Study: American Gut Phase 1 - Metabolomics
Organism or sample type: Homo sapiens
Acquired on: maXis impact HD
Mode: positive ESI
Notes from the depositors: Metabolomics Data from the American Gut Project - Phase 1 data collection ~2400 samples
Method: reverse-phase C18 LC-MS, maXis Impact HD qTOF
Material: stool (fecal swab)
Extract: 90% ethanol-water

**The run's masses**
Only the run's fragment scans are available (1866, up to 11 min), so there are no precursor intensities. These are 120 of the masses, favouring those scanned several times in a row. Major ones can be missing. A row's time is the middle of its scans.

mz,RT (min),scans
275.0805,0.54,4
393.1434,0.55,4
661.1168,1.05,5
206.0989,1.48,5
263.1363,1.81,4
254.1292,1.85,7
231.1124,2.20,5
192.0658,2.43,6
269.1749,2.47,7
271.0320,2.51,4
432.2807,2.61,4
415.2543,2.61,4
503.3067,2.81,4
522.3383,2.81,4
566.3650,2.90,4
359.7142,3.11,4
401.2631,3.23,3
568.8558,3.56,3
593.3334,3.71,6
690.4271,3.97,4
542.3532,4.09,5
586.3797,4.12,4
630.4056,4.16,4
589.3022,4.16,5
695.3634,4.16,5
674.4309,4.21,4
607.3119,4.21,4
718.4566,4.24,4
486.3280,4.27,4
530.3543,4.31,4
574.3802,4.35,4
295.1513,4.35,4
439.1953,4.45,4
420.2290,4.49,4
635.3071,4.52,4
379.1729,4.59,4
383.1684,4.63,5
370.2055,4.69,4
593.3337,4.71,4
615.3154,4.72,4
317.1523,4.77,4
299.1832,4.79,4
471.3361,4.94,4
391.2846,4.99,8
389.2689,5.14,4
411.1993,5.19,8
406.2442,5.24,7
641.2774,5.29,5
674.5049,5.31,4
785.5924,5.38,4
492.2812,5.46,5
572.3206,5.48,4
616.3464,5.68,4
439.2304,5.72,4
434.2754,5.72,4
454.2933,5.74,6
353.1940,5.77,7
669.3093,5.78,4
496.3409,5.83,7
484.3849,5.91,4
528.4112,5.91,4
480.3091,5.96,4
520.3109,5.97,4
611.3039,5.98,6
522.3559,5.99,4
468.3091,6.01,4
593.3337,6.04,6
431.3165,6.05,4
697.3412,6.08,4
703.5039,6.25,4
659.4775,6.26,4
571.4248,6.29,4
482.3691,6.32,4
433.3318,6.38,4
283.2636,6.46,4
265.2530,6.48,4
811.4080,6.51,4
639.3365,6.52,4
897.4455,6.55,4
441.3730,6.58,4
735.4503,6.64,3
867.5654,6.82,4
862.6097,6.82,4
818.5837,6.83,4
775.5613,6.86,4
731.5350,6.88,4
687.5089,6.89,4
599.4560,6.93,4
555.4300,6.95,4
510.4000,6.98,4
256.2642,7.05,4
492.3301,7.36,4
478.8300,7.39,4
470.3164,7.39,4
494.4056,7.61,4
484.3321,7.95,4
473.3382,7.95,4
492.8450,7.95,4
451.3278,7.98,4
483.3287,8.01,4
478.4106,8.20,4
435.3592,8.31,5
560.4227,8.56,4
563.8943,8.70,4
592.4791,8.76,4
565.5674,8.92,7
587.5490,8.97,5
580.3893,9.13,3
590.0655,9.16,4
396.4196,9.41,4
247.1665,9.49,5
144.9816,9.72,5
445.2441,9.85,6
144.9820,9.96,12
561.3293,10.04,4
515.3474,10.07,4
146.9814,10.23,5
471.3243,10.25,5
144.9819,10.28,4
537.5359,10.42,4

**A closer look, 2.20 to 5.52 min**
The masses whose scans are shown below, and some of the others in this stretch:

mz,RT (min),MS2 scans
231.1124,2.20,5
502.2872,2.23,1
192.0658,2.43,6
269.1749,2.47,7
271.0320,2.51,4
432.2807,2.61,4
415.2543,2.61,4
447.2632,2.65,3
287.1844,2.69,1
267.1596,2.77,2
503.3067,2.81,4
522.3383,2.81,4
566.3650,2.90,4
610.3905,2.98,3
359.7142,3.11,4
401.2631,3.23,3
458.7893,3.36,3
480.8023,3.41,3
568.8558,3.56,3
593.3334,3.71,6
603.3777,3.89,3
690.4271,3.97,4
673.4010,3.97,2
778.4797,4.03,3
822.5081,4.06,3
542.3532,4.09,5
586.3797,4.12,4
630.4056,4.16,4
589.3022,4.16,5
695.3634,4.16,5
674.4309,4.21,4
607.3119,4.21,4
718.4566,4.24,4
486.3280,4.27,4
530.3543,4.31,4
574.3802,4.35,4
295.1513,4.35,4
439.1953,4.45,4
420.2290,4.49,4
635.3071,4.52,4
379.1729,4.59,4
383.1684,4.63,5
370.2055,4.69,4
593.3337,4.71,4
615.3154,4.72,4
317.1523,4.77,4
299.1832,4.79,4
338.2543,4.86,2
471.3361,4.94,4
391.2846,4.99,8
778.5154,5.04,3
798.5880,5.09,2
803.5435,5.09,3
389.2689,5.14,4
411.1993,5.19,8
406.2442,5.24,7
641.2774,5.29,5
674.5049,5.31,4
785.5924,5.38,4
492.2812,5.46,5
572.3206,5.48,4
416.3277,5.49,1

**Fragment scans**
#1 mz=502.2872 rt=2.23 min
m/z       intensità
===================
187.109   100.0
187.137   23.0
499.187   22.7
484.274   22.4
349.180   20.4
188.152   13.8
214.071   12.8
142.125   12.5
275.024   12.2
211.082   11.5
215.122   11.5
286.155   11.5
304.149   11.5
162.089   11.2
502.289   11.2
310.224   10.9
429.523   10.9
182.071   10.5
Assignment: Best ion formula, uncertain: C22H40N5O8+. This scan alone may not settle the call.

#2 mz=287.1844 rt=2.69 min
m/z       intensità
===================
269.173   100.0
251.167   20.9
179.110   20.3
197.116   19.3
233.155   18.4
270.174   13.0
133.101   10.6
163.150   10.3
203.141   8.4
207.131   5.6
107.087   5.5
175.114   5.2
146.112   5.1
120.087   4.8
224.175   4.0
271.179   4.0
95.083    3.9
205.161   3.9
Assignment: Best ion formula, uncertain: C15H27O5+. This ion alone may not settle the call. (p = 0.78).
Assigned peaks: 197.116 C11H17O3+ (C4H10O2 lost) | 203.141 C14H19O+ | 269.173 C15H25O4+ (H2O lost)

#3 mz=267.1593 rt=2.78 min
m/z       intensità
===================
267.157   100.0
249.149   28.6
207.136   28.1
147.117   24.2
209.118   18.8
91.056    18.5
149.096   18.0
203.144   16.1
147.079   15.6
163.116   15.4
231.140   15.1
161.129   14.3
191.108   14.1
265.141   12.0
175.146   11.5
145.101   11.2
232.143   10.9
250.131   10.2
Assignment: Likely formula C15H22O4 ([M+H]+, ion C15H23O4+).

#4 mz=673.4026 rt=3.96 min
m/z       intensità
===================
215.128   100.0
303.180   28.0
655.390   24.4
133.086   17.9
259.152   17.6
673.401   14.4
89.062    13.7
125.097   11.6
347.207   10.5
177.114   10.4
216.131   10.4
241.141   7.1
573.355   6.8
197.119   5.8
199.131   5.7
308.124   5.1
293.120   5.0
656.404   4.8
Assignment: Likely formula C31H60O15 ([M+H]+, ion C31H61O15+). (p = 0.94).
Possible structures for C31H60O15 [M+H]+ (probability): O=C(O)CCCCCCCC(=O)OCCOCCOCCOCCOCCOCCOCCOCCOCCOCCOCCO (in silico): 0.22 | other: 0.78
Assigned peaks: 125.097 C8H13O+ | 199.131 C11H19O3+ | 215.128 C11H19O4+ | 303.180 C15H27O6+ | 347.207 C17H31O7+ | 655.390 C31H59O14+ (H2O lost) | 673.401 C31H61O15+ (precursor)

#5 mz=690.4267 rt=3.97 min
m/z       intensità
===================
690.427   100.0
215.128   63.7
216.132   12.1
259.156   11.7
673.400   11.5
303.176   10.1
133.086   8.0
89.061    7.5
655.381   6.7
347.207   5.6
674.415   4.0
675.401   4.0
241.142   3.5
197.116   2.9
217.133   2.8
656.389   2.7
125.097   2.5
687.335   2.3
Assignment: Elutes with scan 4, and together they fit one molecule, C31H60O15, as [M+H]+ there and [M+NH4]+ here. The ion is then C31H64NO15+.
Possible structures for C31H60O15 [M+NH4]+ (probability): O=C(O)CCCCCCCC(=O)OCCOCCOCCOCCOCCOCCOCCOCCOCCOCCOCCO (in silico): 0.19 | other: 0.81
Assigned peaks: 197.116 C11H17O3+ | 215.128 C11H19O4+ | 241.142 C13H21O4+ | 259.156 C16H21NO2+• | 347.207 C17H31O7+ | 673.400 C31H61O15+ (NH3 lost) | 690.427 C31H64NO15+ (precursor)

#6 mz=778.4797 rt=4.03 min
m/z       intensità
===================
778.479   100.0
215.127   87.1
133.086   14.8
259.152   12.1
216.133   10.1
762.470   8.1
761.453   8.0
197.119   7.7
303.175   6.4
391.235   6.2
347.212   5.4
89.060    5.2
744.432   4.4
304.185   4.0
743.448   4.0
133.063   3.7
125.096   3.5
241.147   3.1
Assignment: Likely formula C35H68O17 ([M+NH4]+, ion C35H72NO17+). (p = 0.93).
Possible structures for C35H68O17 [M+NH4]+ (probability): O=C(O)CCCCCCCC(=O)OCCOCCOCCOCCOCCOCCOCCOCCOCCOCCOCCOCCOCCO (in silico): 0.20 | other: 0.80
Assigned peaks: 89.060 C4H9O2+ | 125.096 C8H13O+ | 215.127 C11H19O4+ | 259.152 C13H23O5+ | 303.175 C22H23O+ | 744.432 C34H66NO16+ | 761.453 C35H69O17+ (NH3 lost) | 778.479 C35H72NO17+ (precursor)

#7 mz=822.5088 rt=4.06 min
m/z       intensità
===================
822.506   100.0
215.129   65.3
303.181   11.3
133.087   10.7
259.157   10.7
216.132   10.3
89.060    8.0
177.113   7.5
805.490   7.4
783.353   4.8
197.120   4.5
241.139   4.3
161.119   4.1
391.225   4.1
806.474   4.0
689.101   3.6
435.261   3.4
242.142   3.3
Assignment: Ion formula C37H76NO18+; adduct and structure open. (p = 0.92).
Assigned peaks: 89.060 C4H9O2+ | 177.113 C11H15NO+• | 215.129 C14H17NO+• | 259.157 C16H21NO2+• | 391.225 C26H31O3+ | 806.474 C36H72NO18+ (CH4 lost) | 822.506 C37H76NO18+ (precursor)

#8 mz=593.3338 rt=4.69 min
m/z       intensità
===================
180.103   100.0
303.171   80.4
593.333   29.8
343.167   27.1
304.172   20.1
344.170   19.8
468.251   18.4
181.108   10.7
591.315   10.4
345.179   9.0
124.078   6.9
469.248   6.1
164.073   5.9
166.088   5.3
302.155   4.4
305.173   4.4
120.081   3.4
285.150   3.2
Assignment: Likely formula C33H44N4O6 ([M+H]+, ion C33H45N4O6+). (p = 0.97). Class: Tetrapyrroles and derivatives.
Possible structures for C33H44N4O6 [M+H]+ (probability): Urobilinogen, CCC1=C(C)C(Cc2[nH]c(Cc3[nH]c(CC4NC(=O)C(C)=C4CC)c(C)c3CCC(=O)O)c(CCC(=O)O)c2C)NC1=O: 0.47 | CCC1=C(C)C(Cc2[nH]c(Cc3[nH]c(CC4NC(=O)C(CC)=C4C)c(C)c3CCC(=O)O)c(CCC(=O)O)c2C)NC1=O: 0.14 | other: 0.39
Assigned peaks: 180.103 C10H14NO2+ | 303.171 C17H23N2O3+ | 344.170 C14H24N4O6+• | 345.179 C19H25N2O4+ | 469.248 C30H33N2O3+ | 593.333 C33H45N4O6+ (precursor)

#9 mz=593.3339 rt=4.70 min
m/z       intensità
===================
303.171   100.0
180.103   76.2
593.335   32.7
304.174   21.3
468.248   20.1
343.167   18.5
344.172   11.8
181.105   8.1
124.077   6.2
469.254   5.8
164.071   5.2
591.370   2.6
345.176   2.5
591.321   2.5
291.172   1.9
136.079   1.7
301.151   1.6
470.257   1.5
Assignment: Likely formula C33H44N4O6 ([M+H]+, ion C33H45N4O6+). (p = 0.99).
Possible structures for C33H44N4O6 [M+H]+ (probability): Urobilinogen, CCC1=C(C)C(Cc2[nH]c(Cc3[nH]c(CC4NC(=O)C(C)=C4CC)c(C)c3CCC(=O)O)c(CCC(=O)O)c2C)NC1=O: 0.47 | CCC1=C(C)C(Cc2[nH]c(Cc3[nH]c(CC4NC(=O)C(CC)=C4C)c(C)c3CCC(=O)O)c(CCC(=O)O)c2C)NC1=O: 0.14 | other: 0.39
Assigned peaks: 164.071 C9H10NO2+ | 180.103 C10H14NO2+ | 303.171 C17H23N2O3+ | 344.172 C19H24N2O4+• | 468.248 C26H34N3O5+ (C7H11NO lost) | 593.335 C33H45N4O6+ (precursor)

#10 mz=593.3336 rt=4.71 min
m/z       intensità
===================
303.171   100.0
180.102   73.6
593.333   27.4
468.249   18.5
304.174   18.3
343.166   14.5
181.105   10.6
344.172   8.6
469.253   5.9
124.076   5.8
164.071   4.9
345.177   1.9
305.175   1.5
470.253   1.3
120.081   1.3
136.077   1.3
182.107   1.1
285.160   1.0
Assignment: Likely formula C33H44N4O6 ([M+H]+, ion C33H45N4O6+). (p = 0.99). Class: Tetrapyrroles and derivatives.
Possible structures for C33H44N4O6 [M+H]+ (probability): Urobilinogen, CCC1=C(C)C(Cc2[nH]c(Cc3[nH]c(CC4NC(=O)C(C)=C4CC)c(C)c3CCC(=O)O)c(CCC(=O)O)c2C)NC1=O: 0.47 | CCC1=C(C)C(Cc2[nH]c(Cc3[nH]c(CC4NC(=O)C(CC)=C4C)c(C)c3CCC(=O)O)c(CCC(=O)O)c2C)NC1=O: 0.14 | other: 0.39
Assigned peaks: 124.076 C7H10NO+ | 180.102 C10H14NO2+ | 303.171 C17H23N2O3+ | 343.166 C19H23N2O4+ | 593.333 C33H45N4O6+ (precursor)

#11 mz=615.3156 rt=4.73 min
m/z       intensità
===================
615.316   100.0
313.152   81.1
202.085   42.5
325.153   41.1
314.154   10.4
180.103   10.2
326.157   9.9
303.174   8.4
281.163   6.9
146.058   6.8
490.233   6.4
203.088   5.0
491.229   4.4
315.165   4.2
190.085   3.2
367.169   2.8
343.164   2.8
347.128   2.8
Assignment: Comes out with scan 8, and together they fit one molecule, C33H44N4O6, as [M+H]+ there and [M+Na]+ here. Likely Urobilinogen, CCC1=C(C)C(Cc2[nH]c(Cc3[nH]c(CC4NC(=O)C(C)=C4CC)c(C)c3CCC(=O)O)c(CCC(=O)O)c2C)NC1=O (C33H44N4O6, [M+Na]+). (p = 0.71). Class: Tetrapyrroles and derivatives.
Possible structures for C33H44N4O6 [M+Na]+ (probability): Urobilinogen, CCC1=C(C)C(Cc2[nH]c(Cc3[nH]c(CC4NC(=O)C(C)=C4CC)c(C)c3CCC(=O)O)c(CCC(=O)O)c2C)NC1=O: 0.71 | CCC1=C(C)C(Cc2[nH]c(Cc3[nH]c(CC4NC(=O)C(CC)=C4C)c(C)c3CCC(=O)O)c(CCC(=O)O)c2C)NC1=O: 0.08 | other: 0.21
Assigned peaks: 146.058 C7H9NNaO+ | 180.103 C10H14NO2+ | 303.174 C22H23O+ | 615.316 C33H44N4NaO6+ (precursor)

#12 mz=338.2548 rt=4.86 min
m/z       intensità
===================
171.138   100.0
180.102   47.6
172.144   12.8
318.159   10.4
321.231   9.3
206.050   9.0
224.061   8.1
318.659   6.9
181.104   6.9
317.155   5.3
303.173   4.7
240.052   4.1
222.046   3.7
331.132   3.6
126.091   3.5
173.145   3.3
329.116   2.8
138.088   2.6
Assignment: Ion formula C16H36NO6+; adduct and structure open. (p = 0.99).
Assigned peaks: 171.138 C10H19O2+ | 180.102 C10H14NO2+

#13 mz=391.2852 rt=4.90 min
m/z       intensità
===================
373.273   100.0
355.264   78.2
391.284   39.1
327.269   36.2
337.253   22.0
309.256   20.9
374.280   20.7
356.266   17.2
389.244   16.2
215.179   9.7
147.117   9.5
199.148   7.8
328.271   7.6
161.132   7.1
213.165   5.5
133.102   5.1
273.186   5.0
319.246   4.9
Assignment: [M+H]+ of C24H38O4. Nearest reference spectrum 12-Ketolithocholic acid, CC(CCC(=O)O)C1CCC2C3CCC4CC(O)CCC4(C)C3CC(=O)C12C; the fit is partial, so an isomer is as likely. Could also be 3a,7k-chenodeoxy-cholic-acid (CC(CCC(=O)O)C1CCC2C3C(=O)CC4CC(O)CCC4(C)C3CCC12C).
Assigned peaks: 161.132 C12H17+ | 199.148 C15H19+ (C9H20O4 lost) | 215.179 C16H23+ (C8H16O4 lost) | 309.256 C23H33+ | 327.269 C23H35O+ (CH2O2 + H2O lost) | 337.253 C24H33O+ (3 H2O lost) | 355.264 C24H35O2+ (2 H2O lost) | 373.273 C24H37O3+ (H2O lost) | 374.280 C24H38O3+• | 391.284 C24H39O4+ (precursor)

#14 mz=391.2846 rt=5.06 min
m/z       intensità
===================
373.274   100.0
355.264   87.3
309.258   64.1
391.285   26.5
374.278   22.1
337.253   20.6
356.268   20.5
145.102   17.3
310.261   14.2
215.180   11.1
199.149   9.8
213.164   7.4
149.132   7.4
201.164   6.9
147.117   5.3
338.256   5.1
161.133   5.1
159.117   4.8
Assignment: 12-Ketolithocholic acid, C24H38O4, [M+H]+, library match (level 2). SMILES CC(CCC(=O)O)C1CCC2C3CCC4CC(O)CCC4(C)C3CC(=O)C12C. Compound class: Lipids and lipid-like molecules / Steroids and steroid derivatives.
Assigned peaks: 145.102 C11H13+ | 149.132 C11H17+ | 161.133 C12H17+ | 199.149 C15H19+ (C9H20O4 lost) | 201.164 C15H21+ (C9H18O4 lost) | 213.164 C16H21+ (C8H18O4 lost) | 215.180 C16H23+ (C8H16O4 lost) | 309.258 C23H33+ | 337.253 C24H33O+ (3 H2O lost) | 355.264 C24H35O2+ (2 H2O lost) | 373.274 C24H37O3+ (H2O lost) | 391.285 C24H39O4+ (precursor)

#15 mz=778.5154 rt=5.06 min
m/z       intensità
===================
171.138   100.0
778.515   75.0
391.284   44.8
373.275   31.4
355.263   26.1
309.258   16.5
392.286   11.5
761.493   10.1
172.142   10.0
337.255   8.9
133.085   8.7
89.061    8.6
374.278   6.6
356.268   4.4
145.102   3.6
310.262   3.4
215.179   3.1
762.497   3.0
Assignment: Ion formula C36H76NO16+; adduct and structure open. (p = 0.92). Class: Fatty Acyls.
Assigned peaks: 171.138 C10H19O2+ | 309.258 C23H33+ | 355.263 C24H35O2+ | 391.284 C24H39O4+ | 778.515 C36H76NO16+ (precursor)

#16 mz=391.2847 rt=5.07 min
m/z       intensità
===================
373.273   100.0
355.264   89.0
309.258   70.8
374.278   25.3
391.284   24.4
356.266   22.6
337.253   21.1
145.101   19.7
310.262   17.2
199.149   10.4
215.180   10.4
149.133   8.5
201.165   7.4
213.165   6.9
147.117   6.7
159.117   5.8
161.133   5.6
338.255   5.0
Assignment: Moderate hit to 12-Ketolithocholic acid, CC(CCC(=O)O)C1CCC2C3CCC4CC(O)CCC4(C)C3CC(=O)C12C; C24H38O4 as [M+H]+. The formula is firmer than the structure.
Assigned peaks: 145.101 C11H13+ | 147.117 C11H15+ | 149.133 C11H17+ | 159.117 C12H15+ | 161.133 C12H17+ | 199.149 C15H19+ (C9H20O4 lost) | 215.180 C16H23+ (C8H16O4 lost) | 309.258 C23H33+ | 337.253 C24H33O+ (3 H2O lost) | 355.264 C24H35O2+ (2 H2O lost) | 373.273 C24H37O3+ (H2O lost) | 391.284 C24H39O4+ (precursor)

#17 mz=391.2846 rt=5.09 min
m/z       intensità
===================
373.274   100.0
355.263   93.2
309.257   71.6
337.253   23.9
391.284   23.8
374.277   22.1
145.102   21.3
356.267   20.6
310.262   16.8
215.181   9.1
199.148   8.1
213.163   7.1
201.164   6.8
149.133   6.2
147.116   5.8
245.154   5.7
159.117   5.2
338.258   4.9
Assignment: C24H38O4, seen as [M+H]+. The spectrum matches 12-Ketolithocholic acid, CC(CCC(=O)O)C1CCC2C3CCC4CC(O)CCC4(C)C3CC(=O)C12C (MSI level 2). (Steroids and steroid derivatives).
Assigned peaks: 145.102 C11H13+ | 149.133 C11H17+ | 199.148 C15H19+ (C9H20O4 lost) | 201.164 C15H21+ (C9H18O4 lost) | 213.163 C16H21+ (C8H18O4 lost) | 245.154 C16H21O2+ (C8H18O2 lost) | 309.257 C23H33+ | 337.253 C24H33O+ (3 H2O lost) | 355.263 C24H35O2+ (2 H2O lost) | 373.274 C24H37O3+ (H2O lost) | 391.284 C24H39O4+ (precursor)

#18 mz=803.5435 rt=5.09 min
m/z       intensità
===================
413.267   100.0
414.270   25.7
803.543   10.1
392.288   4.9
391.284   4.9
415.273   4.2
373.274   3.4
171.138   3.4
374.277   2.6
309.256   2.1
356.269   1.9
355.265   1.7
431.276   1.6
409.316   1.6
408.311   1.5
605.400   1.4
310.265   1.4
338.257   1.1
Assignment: Ion formula C48H76NaO8+; adduct and structure open. (p = 1.00). Class: Steroids and steroid derivatives.
Assigned peaks: 391.284 C24H39O4+ | 803.543 C48H76NaO8+ (precursor)

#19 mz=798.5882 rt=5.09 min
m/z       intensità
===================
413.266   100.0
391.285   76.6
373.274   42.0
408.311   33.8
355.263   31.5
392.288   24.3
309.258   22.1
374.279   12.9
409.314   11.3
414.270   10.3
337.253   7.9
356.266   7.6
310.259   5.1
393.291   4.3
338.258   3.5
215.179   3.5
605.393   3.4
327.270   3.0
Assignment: Ion formula C48H80NO8+; adduct and structure open. This ion alone may not settle the call. (p = 0.93).
Assigned peaks: 309.258 C23H33+ | 337.253 C24H33O+ | 355.263 C24H35O2+ | 373.274 C24H37O3+ | 391.285 C24H39O4+ | 408.311 C24H42NO4+ | 413.266 C26H37O4+

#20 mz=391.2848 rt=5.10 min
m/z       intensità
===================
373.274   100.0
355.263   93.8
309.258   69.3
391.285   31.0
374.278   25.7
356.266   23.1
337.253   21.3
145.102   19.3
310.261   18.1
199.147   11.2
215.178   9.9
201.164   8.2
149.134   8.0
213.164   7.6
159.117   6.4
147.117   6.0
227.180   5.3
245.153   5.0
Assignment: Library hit: 12-Ketolithocholic acid; C24H38O4; [M+H]+; C1CC(C(C)CCC(=O)O)C2(C)C(=O)CC3C(CCC4CC(O)CCC43C)C12. Compound class: Steroids and steroid derivatives.
Assigned peaks: 199.147 C15H19+ (C9H20O4 lost) | 201.164 C15H21+ (C9H18O4 lost) | 213.164 C16H21+ (C8H18O4 lost) | 227.180 C17H23+ (C7H16O4 lost) | 245.153 C16H21O2+ (C8H18O2 lost) | 309.258 C23H33+ | 337.253 C24H33O+ (3 H2O lost) | 355.263 C24H35O2+ (2 H2O lost) | 373.274 C24H37O3+ (H2O lost) | 391.285 C24H39O4+ (precursor)

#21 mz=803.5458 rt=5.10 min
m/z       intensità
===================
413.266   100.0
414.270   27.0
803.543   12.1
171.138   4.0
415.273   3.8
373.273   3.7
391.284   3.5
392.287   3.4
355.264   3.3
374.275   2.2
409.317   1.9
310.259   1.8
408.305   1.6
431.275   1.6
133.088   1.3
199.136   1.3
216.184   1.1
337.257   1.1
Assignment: Ion formula C48H76NaO8+; adduct and structure open. (p = 1.00). Class: Steroids and steroid derivatives.
Assigned peaks: 171.138 C10H19O2+ | 803.543 C48H76NaO8+ (precursor)

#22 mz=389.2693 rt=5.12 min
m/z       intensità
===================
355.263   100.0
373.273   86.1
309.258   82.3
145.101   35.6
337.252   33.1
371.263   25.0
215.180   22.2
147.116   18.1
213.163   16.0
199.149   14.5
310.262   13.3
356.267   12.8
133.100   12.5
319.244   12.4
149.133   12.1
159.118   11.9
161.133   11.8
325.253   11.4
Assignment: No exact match. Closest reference: 12-Ketolithocholic acid, CC(CCC(=O)O)C1CCC2C3CCC4CC(O)CCC4(C)C3CC(=O)C12C ([M+H]+ 391.2843), shifted by -2.0157 (-H2). 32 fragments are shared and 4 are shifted. Ion C24H37O4+, neutral C24H36O4. Probably two fewer hydrogens (one more ring or double bond); the site is not known. Treat the relationship as a lead only.
Assigned peaks: 145.101 C11H13+ | 147.116 C11H15+ | 213.163 C16H21+ (C8H16O4 lost) | 215.180 C16H23+ (C8H14O4 lost) | 309.258 C23H33+ (CH4O4 lost) | 325.253 C23H33O+ (CH2O2 + H2O lost)

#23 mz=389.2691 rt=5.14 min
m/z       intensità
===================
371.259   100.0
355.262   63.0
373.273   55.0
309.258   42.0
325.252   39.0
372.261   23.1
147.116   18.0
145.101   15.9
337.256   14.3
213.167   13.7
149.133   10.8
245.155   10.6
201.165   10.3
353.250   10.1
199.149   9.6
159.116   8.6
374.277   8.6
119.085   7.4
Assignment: Ion formula C24H37O4+; adduct and structure open. (p = 1.00). Class: Steroids and steroid derivatives.
Assigned peaks: 119.085 C9H11+ | 145.101 C11H13+ | 147.116 C11H15+ | 149.133 C11H17+ | 159.116 C12H15+ | 309.258 C23H33+ (CH4O4 lost) | 325.252 C23H33O+ (CH2O2 + H2O lost) | 371.259 C24H35O3+ (H2O lost)

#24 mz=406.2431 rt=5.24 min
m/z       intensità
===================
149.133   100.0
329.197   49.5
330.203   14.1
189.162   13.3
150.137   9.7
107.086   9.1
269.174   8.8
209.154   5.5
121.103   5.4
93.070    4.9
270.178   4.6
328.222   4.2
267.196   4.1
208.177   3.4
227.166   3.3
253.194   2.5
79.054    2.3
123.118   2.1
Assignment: Likely formula C19H32O8 ([M+NH4]+, ion C19H36NO8+). (p = 0.96).
Assigned peaks: 93.070 C7H9+ | 149.133 C11H17+ | 189.162 C14H21+ | 209.154 C13H21O2+ (C6H15NO6 lost) | 267.196 C16H27O3+ (C3H9NO5 lost) | 269.174 C15H25O4+ (C4H11NO4 lost) | 329.197 C17H29O6+ (C2H7NO2 lost)

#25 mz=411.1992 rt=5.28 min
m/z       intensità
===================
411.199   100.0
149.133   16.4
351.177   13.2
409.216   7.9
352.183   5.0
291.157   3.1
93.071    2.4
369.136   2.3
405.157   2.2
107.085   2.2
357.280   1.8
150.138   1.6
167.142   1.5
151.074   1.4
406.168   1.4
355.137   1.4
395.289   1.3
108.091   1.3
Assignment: Appears at about the same time as scan 24, and the two masses fit one molecule, C19H32O8, as [M+NH4]+ there and [M+Na]+ here. The ion is then C19H32NaO8+.
Assigned peaks: 107.085 C8H11+ | 149.133 C11H17+ | 167.142 C11H19O+ | 351.177 C17H28NaO6+ (C2H4O2 lost) | 355.137 C15H24NaO8+ (C4H8 lost) | 411.199 C19H32NaO8+ (precursor)

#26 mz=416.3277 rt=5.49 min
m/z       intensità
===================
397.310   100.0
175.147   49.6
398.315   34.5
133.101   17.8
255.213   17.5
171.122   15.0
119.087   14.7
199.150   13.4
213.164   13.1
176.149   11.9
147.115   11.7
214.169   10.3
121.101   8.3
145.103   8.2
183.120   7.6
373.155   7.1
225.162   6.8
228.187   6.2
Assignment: Ranked ion formulas (unconfirmed): C25H42N3O2+, score 0.63; C23H47NO3P+, score 0.11. The first would be C25H41N3O2 as [M+H]+. Under C25H42N3O2+: assigned product ions: 213.164 C16H21+, 175.147 C13H19+, 121.101 C9H13+.

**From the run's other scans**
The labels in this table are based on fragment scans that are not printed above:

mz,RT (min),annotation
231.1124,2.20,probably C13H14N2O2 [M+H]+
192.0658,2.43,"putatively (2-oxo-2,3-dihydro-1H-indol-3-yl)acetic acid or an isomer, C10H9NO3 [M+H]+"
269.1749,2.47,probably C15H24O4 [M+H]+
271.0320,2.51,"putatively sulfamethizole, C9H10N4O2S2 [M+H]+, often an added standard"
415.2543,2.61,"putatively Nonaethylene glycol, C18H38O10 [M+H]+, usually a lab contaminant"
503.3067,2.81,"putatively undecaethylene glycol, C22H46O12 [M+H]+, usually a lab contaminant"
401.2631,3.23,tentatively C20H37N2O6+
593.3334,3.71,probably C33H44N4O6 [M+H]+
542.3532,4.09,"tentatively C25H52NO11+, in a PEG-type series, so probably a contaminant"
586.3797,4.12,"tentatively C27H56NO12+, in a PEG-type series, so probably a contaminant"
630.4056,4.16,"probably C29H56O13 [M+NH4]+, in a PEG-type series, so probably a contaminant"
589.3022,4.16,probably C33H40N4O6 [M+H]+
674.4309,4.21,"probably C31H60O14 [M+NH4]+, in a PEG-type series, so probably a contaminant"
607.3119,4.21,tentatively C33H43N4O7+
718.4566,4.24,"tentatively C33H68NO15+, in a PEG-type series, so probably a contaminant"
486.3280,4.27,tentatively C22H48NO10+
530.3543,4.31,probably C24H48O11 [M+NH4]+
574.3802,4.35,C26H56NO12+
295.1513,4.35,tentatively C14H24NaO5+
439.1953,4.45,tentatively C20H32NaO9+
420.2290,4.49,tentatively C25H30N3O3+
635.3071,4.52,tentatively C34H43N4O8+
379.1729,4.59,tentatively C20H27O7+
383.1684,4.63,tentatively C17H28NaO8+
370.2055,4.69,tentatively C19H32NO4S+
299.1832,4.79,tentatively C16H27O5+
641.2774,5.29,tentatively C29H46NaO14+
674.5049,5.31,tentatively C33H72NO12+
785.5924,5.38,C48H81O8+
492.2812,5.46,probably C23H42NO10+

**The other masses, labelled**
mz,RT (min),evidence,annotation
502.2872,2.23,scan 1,tentatively C22H40N5O8+
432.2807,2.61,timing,"probably [M+NH4]+ of the molecule that gives 415.2543 (putatively Nonaethylene glycol), usually a lab contaminant"
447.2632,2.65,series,"probably a PEG-type polymer or detergent, in a series with steps of C2H4O"
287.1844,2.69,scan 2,tentatively C15H27O5+
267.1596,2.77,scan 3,probably C15H22O4 [M+H]+
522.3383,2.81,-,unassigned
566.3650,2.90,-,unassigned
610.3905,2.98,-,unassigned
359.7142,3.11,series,"probably a PEG-type polymer or detergent, in a series with steps of C2H4O"
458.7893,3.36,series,"probably a PEG-type polymer or detergent, in a series with steps of C2H4O"
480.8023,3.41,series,"probably a PEG-type polymer or detergent, in a series with steps of C2H4O"
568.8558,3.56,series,"probably a PEG-type polymer or detergent, in a series with steps of C2H4O"
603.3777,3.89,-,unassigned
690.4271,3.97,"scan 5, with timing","probably [M+NH4]+ of the molecule that gives 673.4010 (C31H60O15), in a PEG-type series, so probably a contaminant"
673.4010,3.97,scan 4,"probably C31H60O15 [M+H]+, in a PEG-type series, so probably a contaminant"
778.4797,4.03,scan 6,"probably C35H68O17 [M+NH4]+, in a PEG-type series, so probably a contaminant"
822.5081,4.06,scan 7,"C37H76NO18+, in a PEG-type series, so probably a contaminant"
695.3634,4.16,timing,"probably [M+K]+ of the molecule that gives 674.4309 (C31H60O14), in a PEG-type series, so probably a contaminant"
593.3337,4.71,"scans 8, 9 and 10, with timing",probably [M+H]+ of the molecule that gives 615.3154 (likely Urobilinogen)
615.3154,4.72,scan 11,"likely Urobilinogen, C33H44N4O6 [M+Na]+"
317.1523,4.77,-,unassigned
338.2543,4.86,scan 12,C16H36NO6+
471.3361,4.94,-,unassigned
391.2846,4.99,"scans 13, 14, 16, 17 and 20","putatively 12-Ketolithocholic acid, C24H38O4 [M+H]+"
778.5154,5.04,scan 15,C36H76NO16+
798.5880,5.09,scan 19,probably C48H80NO8+
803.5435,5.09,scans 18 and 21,C48H76NaO8+
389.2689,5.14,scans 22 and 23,probably C24H36O4 [M+H]+
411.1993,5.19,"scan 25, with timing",probably [M+Na]+ of the molecule that gives 406.2442 (C19H32O8)
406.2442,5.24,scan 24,probably C19H32O8 [M+NH4]+
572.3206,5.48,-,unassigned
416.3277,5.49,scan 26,unassigned

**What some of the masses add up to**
- At 2.61 min, 2 masses probably come from one molecule, putatively Nonaethylene glycol (C18H38O10), usually a lab contaminant: 415.2543 [M+H]+ and 432.2807 [M+NH4]+.
- At 3.97 min, 2 masses probably come from one molecule, C31H60O15, in a PEG-type series, so probably a contaminant: 673.4010 [M+H]+ and 690.4271 [M+NH4]+.
- At 4.21 min, 2 masses probably come from one molecule, C31H60O14, in a PEG-type series, so probably a contaminant: 674.4309 [M+NH4]+ and 695.3634 [M+K]+.
- At 4.72 min, 2 masses probably come from one molecule, likely Urobilinogen (C33H44N4O6): 615.3154 [M+Na]+ and 593.3337 [M+H]+.
- At 5.24 min, 2 masses probably come from one molecule, C19H32O8: 406.2442 [M+NH4]+ and 411.1993 [M+Na]+.